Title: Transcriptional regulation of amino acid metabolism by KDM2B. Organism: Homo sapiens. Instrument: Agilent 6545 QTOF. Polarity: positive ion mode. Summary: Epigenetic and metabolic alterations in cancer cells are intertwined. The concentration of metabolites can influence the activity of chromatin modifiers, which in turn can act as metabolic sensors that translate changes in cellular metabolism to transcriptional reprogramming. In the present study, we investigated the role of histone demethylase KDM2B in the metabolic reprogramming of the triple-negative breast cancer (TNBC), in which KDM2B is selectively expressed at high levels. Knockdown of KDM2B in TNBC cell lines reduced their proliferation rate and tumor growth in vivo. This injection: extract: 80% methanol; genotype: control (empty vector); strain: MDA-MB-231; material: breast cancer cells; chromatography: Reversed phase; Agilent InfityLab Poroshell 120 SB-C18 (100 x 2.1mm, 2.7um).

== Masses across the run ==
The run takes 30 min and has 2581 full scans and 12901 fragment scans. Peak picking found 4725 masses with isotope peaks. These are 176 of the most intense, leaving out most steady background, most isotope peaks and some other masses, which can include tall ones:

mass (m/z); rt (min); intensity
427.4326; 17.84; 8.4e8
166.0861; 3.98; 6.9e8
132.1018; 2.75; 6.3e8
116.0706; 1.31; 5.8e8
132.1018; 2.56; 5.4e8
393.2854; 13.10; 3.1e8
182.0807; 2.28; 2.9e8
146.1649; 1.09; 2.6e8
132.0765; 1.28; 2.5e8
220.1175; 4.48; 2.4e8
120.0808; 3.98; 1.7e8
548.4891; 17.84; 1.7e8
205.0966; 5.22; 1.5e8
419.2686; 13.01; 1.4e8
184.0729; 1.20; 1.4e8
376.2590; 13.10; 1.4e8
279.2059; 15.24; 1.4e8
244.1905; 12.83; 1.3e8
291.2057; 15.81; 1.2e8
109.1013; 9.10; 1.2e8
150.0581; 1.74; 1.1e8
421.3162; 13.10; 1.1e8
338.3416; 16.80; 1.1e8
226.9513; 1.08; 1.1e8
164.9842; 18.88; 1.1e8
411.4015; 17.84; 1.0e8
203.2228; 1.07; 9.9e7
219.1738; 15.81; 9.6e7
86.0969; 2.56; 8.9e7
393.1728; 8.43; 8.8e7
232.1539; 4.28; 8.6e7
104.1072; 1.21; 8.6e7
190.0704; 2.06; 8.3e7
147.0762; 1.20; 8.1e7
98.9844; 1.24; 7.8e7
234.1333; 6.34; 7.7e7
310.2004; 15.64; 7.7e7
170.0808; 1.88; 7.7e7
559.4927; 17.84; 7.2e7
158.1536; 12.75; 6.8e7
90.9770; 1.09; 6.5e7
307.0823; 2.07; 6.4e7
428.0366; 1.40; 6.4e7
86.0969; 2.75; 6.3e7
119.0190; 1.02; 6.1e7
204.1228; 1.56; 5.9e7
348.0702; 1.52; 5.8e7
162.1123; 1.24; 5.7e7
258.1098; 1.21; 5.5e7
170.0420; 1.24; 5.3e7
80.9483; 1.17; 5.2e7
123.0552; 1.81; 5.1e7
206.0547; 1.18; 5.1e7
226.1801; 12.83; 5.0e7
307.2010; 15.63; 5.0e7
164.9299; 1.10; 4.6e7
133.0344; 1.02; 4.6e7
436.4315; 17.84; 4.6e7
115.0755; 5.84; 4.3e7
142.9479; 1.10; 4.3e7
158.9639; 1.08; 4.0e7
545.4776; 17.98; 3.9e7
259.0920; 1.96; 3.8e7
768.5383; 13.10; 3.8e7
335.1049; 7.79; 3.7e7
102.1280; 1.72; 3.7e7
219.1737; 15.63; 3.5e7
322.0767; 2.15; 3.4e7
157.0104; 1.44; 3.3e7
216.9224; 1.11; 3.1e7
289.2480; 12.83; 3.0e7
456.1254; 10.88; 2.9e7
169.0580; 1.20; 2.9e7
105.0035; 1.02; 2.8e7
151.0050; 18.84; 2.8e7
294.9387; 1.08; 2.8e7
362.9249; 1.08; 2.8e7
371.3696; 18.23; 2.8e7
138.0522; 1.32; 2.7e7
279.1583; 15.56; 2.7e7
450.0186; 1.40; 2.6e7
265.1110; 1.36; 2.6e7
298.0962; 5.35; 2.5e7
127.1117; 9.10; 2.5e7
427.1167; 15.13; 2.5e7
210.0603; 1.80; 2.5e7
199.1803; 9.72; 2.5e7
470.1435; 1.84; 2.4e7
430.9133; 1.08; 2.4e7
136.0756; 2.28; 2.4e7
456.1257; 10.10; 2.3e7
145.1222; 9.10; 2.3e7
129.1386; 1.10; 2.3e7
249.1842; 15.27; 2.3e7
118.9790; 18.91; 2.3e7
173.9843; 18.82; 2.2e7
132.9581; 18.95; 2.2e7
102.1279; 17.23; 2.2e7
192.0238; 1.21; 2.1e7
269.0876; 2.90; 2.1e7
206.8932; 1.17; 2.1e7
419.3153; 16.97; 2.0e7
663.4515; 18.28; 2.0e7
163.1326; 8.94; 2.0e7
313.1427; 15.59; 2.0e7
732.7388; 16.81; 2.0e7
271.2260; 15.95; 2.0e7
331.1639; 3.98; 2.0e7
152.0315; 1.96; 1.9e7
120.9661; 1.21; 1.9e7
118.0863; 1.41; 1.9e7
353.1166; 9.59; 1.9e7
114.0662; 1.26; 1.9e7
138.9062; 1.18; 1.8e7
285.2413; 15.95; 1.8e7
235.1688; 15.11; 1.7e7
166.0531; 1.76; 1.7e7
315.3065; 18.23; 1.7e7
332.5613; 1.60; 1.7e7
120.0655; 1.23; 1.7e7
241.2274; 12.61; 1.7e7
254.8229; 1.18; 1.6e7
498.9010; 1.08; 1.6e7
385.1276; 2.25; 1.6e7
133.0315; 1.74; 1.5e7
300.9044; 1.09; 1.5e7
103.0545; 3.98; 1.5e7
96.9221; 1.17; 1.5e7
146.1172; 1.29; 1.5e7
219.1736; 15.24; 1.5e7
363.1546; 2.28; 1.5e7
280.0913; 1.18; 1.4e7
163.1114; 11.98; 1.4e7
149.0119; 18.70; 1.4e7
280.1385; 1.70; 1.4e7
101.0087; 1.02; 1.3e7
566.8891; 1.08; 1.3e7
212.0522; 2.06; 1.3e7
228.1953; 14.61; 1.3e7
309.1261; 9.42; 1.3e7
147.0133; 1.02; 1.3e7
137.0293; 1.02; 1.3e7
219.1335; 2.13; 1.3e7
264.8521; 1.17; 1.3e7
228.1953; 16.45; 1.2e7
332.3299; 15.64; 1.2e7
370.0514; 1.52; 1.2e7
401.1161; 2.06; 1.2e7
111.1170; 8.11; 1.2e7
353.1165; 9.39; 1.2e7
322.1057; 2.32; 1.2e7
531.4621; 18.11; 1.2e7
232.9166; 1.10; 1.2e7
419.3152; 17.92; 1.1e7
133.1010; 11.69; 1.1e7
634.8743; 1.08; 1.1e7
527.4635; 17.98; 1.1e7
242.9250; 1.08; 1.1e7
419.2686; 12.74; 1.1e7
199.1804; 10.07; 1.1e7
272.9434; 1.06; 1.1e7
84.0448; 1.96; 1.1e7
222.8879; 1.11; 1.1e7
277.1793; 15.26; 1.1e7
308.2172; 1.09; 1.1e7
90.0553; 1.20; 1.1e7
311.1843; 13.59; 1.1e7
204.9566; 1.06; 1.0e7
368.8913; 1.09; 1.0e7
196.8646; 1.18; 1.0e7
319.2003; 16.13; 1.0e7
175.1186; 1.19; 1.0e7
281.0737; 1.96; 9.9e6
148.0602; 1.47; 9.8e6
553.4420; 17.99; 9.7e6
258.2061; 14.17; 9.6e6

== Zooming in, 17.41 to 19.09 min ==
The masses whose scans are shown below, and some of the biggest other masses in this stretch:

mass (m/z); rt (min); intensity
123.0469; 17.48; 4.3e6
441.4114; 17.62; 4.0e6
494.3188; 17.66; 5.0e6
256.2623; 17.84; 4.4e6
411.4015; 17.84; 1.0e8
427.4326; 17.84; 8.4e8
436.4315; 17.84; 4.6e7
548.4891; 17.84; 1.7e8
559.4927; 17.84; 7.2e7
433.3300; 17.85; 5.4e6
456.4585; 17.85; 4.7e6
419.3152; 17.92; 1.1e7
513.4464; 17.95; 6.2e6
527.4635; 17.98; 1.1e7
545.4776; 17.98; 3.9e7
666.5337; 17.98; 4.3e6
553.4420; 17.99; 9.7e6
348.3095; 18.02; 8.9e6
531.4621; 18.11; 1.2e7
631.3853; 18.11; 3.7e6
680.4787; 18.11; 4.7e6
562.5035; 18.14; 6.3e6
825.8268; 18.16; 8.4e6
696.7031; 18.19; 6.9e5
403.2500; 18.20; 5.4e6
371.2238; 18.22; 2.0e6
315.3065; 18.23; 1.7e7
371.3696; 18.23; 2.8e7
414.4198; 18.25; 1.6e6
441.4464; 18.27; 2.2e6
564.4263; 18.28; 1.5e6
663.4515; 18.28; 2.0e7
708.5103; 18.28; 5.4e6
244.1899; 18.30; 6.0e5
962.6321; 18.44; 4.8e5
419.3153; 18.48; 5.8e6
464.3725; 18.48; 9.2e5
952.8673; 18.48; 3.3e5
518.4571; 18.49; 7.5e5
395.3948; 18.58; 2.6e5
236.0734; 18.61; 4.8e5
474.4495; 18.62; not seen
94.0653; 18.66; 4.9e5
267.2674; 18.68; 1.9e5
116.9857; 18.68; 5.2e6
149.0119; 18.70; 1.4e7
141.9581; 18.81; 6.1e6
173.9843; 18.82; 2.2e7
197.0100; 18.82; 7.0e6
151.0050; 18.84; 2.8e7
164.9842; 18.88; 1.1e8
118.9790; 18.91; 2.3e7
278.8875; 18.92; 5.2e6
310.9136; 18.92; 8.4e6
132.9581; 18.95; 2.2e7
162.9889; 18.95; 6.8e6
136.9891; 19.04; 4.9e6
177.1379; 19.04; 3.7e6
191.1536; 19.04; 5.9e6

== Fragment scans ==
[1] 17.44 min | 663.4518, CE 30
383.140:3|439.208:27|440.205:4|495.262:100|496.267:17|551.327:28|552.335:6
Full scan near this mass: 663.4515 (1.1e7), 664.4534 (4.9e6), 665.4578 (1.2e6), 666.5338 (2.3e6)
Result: Ion formula probably C42H64O4P+. Another ion of the same compound would help confirm this.

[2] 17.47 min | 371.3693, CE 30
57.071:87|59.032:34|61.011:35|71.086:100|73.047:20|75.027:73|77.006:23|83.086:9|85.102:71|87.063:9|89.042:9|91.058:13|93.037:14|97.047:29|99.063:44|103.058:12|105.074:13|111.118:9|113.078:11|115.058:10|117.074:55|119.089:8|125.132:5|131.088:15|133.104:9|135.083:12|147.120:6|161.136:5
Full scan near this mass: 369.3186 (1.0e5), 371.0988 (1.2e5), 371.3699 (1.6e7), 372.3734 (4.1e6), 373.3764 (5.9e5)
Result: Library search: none. Formula: undetermined. Fragments with one fitting formula: 111.118 C8H15+, 85.102 C6H13+, 83.086 C6H11+, 71.086 C5H11+.

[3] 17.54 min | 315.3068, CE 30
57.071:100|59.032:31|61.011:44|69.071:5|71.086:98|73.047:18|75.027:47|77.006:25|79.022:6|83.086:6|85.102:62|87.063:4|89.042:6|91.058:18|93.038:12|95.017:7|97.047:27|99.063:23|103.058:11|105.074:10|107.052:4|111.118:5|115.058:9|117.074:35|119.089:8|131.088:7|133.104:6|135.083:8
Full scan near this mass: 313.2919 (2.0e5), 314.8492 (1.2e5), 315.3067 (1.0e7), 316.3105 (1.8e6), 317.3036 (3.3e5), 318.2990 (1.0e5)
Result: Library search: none. Formula: undetermined. Fragments with one fitting formula: 85.102 C6H13+, 83.086 C6H11+, 71.086 C5H11+, 69.071 C5H9+.

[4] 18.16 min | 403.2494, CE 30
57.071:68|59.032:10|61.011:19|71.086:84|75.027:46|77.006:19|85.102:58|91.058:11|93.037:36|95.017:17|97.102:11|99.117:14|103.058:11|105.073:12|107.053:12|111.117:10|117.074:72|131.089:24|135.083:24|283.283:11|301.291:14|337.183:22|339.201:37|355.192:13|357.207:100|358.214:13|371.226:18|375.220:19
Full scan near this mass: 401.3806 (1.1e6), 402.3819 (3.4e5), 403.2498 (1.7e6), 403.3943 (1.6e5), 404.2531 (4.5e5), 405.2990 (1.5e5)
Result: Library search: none. Formula: undetermined. Mass differences fit C2H4 to 375.220, CH4O to 371.226. Fragments with one fitting formula: 111.117 C8H15+, 99.117 C7H15+, 97.102 C7H13+, 85.102 C6H13+, 71.086 C5H11+.

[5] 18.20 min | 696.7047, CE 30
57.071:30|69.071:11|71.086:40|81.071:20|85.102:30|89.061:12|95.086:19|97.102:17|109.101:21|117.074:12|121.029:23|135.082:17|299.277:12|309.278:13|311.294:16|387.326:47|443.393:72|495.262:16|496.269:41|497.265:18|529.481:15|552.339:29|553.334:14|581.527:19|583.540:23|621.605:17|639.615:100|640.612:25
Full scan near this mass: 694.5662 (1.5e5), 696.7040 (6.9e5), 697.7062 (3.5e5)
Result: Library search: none. Formula: undetermined. Fragments with one fitting formula: 109.101 C8H13+, 97.102 C7H13+, 95.086 C7H11+, 89.061 C4H9O2+, 85.102 C6H13+, 81.071 C6H9+, 71.086 C5H11+, 69.071 C5H9+.

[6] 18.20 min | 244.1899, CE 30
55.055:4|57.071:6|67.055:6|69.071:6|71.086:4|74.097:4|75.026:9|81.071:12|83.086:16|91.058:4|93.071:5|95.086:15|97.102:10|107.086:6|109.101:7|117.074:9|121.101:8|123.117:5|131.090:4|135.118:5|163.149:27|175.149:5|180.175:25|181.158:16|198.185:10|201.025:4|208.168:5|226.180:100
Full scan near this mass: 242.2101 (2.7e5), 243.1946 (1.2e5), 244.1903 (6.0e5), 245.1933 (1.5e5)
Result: Ion C13H26NO3+, likely [M+H]+ of C13H25NO3; structure open.

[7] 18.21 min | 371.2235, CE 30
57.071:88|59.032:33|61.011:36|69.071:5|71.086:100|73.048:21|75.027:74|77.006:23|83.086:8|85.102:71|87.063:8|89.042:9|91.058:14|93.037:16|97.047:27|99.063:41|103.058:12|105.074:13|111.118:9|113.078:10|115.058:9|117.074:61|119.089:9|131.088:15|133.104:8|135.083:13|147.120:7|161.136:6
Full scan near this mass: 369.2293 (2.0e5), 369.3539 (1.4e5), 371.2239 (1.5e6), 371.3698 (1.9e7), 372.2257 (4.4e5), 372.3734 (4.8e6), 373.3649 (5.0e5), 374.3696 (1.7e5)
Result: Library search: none. Formula: undetermined. Fragments with one fitting formula: 111.118 C8H15+, 85.102 C6H13+, 83.086 C6H11+, 71.086 C5H11+, 69.071 C5H9+. The spectrum may be mixed.

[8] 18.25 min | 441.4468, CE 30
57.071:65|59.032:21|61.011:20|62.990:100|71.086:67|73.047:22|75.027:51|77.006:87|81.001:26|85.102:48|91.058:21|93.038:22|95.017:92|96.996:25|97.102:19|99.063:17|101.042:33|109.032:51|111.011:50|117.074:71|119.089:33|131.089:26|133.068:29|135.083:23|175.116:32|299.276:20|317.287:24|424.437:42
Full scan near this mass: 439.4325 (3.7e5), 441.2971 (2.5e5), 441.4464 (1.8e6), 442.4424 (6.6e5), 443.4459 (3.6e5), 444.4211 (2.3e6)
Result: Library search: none. Formula: undetermined. Fragments with one fitting formula: 97.102 C7H13+, 85.102 C6H13+, 71.086 C5H11+.

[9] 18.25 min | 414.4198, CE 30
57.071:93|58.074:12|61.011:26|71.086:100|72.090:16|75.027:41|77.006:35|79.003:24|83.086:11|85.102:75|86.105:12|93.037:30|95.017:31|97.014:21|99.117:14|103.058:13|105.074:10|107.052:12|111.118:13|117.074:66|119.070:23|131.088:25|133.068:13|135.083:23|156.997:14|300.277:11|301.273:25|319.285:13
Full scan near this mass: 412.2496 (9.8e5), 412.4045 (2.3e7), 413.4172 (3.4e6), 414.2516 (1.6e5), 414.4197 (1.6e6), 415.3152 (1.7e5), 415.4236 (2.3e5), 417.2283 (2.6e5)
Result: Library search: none. Formula: undetermined. Fragments with one fitting formula: 119.070 C5H11O3+, 111.118 C8H15+, 99.117 C7H15+, 85.102 C6H13+, 83.086 C6H11+, 71.086 C5H11+.

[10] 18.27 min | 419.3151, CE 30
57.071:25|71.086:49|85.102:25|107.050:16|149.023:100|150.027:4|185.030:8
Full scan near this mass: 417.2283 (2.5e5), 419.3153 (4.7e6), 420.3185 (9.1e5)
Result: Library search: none. Formula: undetermined. Fragments with one fitting formula: 107.050 C7H7O+, 85.102 C6H13+, 71.086 C5H11+.

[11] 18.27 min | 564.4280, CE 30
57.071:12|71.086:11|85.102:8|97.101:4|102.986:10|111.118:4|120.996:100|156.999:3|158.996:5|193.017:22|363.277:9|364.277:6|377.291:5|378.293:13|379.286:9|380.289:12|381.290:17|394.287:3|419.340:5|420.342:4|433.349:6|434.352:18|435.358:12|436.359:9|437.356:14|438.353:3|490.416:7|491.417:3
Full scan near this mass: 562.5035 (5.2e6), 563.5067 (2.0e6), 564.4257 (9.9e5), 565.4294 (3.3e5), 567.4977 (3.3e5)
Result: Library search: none. Formula: undetermined. Fragments with one fitting formula: 85.102 C6H13+, 71.086 C5H11+.

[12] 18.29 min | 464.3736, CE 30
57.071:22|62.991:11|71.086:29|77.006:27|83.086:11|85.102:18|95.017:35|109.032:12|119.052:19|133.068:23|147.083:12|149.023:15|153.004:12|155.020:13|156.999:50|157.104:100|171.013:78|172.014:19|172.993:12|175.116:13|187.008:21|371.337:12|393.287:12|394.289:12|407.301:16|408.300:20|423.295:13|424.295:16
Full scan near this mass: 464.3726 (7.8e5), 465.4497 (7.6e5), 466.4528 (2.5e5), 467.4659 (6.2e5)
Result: Ion formula probably C28H50NO4+. This scan alone may not settle the call. Much of the strong signal is not assigned to this ion.

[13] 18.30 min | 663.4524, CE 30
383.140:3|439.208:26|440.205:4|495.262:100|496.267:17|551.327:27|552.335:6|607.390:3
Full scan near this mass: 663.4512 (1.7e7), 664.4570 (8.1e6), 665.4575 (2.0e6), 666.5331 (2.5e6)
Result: Ion formula probably C42H64O4P+. This spectrum alone may not be enough to confirm it.

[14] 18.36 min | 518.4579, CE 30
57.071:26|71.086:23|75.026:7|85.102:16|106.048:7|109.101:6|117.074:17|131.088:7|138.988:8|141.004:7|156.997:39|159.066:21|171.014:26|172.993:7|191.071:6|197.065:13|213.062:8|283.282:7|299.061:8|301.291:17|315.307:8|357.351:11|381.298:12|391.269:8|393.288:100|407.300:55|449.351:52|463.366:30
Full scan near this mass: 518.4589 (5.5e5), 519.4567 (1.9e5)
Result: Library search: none. Formula: undetermined. Fragments with one fitting formula: 159.066 C7H11O4+, 109.101 C8H13+, 85.102 C6H13+, 71.086 C5H11+.

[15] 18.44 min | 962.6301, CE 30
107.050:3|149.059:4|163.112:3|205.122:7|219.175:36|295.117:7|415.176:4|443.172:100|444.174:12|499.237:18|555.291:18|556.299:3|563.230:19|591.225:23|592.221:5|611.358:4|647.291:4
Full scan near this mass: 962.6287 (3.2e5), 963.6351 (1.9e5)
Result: [M+NH4]+ of C57H84O11; best candidate, uncertain: CC(C)(C)c1cc(CCC(=O)OCC(COC=O)(COC(=O)CCc2cc(C(C)(C)C)c(O)c(C(C)(C)C)c2)COC(=O)CCc2cc(C(C)(C)C)c(O)c(C(C)(C)C)c2)cc(C(C)(C)C)c1O. Estimated probability 0.58.
Structure candidates for C57H84O11 [M+NH4]+, most likely first:
  CC(C)(C)c1cc(CCC(=O)OCC(COC=O)(COC(=O)CCc2cc(C(C)(C)C)c(O)c(C(C)(C)C)c2)COC(=O)CCc2cc(C(C)(C)C)c(O)c(C(C)(C)C)c2)cc(C(C)(C)C)c1O (0.58)
  not listed (0.42)
Assigned peaks:
  205.122 C13H17O2+
  219.175 C15H23O+
  415.176 C23H27O7+
  443.172 C24H27O8+
  499.237 C31H33NO5+•
  563.230 C32H35O9+

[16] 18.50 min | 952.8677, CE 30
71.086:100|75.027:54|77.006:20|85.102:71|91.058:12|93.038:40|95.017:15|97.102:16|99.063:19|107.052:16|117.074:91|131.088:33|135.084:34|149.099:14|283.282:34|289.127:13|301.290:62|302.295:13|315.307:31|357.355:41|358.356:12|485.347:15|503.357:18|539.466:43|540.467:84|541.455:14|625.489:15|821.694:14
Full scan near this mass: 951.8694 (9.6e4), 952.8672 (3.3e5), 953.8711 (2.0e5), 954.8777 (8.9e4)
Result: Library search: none. Formula: undetermined. Fragments with one fitting formula: 97.102 C7H13+, 85.102 C6H13+, 71.086 C5H11+.

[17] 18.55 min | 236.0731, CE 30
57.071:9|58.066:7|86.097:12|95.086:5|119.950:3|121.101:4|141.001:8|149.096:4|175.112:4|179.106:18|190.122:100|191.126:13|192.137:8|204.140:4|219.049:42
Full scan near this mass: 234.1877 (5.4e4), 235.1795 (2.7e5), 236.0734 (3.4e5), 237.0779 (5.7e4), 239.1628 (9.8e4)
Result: Ion formula probably C12H14NO2S+. This scan alone may not settle the call.

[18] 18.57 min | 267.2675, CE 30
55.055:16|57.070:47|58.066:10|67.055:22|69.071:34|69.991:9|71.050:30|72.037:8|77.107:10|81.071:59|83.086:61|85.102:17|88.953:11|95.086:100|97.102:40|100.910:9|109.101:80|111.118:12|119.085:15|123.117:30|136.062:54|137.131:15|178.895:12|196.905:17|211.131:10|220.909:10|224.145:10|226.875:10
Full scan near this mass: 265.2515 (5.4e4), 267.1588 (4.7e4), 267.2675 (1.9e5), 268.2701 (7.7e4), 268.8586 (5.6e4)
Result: Tentatively the lipid FOH 18:2 (C18H34O, [M+H]+). Estimated probability 0.51.
Assigned peaks:
  55.055 C4H7+
  57.070 C4H9+
  67.055 C5H7+
  69.071 C5H9+
  71.050 C4H7O+
  81.071 C6H9+
  83.086 C6H11+
  85.102 C6H13+
  95.086 C7H11+
  97.102 C7H13+
  109.101 C8H13+
  111.118 C8H15+
  123.117 C9H15+

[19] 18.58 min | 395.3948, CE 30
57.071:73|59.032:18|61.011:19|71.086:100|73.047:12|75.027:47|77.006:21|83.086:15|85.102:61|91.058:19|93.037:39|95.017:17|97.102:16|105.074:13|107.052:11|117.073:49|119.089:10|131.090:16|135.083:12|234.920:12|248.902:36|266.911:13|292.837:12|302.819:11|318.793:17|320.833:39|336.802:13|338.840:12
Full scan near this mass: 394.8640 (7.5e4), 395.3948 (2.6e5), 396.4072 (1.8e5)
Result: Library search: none. Formula: undetermined. Fragments with one fitting formula: 97.102 C7H13+, 85.102 C6H13+, 83.086 C6H11+, 71.086 C5H11+.

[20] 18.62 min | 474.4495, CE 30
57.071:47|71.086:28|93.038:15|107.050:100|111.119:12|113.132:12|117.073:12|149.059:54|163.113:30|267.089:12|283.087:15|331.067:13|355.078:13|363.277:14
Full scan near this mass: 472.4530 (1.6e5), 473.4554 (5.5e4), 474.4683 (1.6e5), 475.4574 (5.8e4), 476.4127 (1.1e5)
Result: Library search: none. Formula: undetermined. Fragments with one fitting formula: 163.113 C11H15O+, 107.050 C7H7O+, 71.086 C5H11+.

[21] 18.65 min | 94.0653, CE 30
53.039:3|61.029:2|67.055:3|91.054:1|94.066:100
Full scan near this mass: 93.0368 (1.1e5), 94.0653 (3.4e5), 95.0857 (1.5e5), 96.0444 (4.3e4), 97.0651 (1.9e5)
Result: Ion formula probably C6H8N+. This scan alone may not settle the call. Estimated probability 0.87.
Assigned peaks:
  53.039 C4H5+ (C2H3N lost)
  67.055 C5H7+ (HCN lost)
  94.066 C6H8N+ precursor

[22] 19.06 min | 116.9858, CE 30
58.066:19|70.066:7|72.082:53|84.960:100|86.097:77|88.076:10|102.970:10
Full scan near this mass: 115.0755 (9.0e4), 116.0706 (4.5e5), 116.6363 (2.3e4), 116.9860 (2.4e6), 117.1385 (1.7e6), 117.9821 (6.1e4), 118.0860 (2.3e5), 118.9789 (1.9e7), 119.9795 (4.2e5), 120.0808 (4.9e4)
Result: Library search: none. Formula: undetermined. Mass differences fit CH4O to 84.960.

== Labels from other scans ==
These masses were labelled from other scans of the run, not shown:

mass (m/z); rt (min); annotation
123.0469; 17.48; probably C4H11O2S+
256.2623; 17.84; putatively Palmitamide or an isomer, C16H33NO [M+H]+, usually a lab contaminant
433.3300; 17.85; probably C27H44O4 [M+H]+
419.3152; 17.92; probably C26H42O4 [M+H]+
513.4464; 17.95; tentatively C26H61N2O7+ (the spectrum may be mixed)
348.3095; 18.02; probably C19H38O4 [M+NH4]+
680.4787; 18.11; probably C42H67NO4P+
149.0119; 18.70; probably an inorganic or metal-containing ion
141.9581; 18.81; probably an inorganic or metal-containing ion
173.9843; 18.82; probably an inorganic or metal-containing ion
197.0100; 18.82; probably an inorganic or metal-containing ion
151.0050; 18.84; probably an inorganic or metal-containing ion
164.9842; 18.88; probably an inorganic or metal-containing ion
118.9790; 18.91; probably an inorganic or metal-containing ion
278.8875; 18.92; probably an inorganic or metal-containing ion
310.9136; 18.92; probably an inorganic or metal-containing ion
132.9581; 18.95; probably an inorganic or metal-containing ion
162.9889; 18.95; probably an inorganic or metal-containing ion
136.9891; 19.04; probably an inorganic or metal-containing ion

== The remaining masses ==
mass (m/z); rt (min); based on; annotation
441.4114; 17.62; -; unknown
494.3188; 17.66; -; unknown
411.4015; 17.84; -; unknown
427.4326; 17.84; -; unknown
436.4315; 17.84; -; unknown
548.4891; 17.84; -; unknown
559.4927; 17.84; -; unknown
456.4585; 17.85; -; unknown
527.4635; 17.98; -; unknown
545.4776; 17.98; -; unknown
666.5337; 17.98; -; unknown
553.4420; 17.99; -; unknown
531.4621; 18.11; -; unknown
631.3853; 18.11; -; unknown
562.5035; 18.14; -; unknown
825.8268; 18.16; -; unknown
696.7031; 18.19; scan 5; unknown
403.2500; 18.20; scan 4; unknown
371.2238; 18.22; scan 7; unknown
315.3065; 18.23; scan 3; unknown
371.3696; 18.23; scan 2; unknown
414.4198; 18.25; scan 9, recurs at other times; unknown (perhaps background, or a peak's tail)
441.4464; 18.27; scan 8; unknown
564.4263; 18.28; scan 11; unknown
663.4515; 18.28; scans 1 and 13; tentatively C42H64O4P+
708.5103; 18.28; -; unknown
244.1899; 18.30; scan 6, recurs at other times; probably C13H25NO3 [M+H]+ (perhaps background, or a peak's tail)
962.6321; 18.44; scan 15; tentatively CC(C)(C)c1cc(CCC(=O)OCC(COC=O)(COC(=O)CCc2cc(C(C)(C)C)c(O)c(C(C)(C)C)c2)COC(=O)CCc2cc(C(C)(C)C)c(O)c(C(C)(C)C)c2)cc(C(C)(C)C)c1O, C57H84O11 [M+NH4]+, usually a lab contaminant
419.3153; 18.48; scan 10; unknown
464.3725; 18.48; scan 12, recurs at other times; tentatively C28H50NO4+ (the spectrum may be mixed) (perhaps background, or a peak's tail)
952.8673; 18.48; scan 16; unknown
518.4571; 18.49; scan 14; unknown
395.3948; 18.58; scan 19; unknown
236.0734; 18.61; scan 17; tentatively C12H14NO2S+
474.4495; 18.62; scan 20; unknown
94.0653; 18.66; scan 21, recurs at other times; tentatively C6H8N+ (perhaps background, or a peak's tail)
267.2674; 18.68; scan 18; tentatively FOH 18:2, C18H34O [M+H]+
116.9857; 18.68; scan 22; unknown
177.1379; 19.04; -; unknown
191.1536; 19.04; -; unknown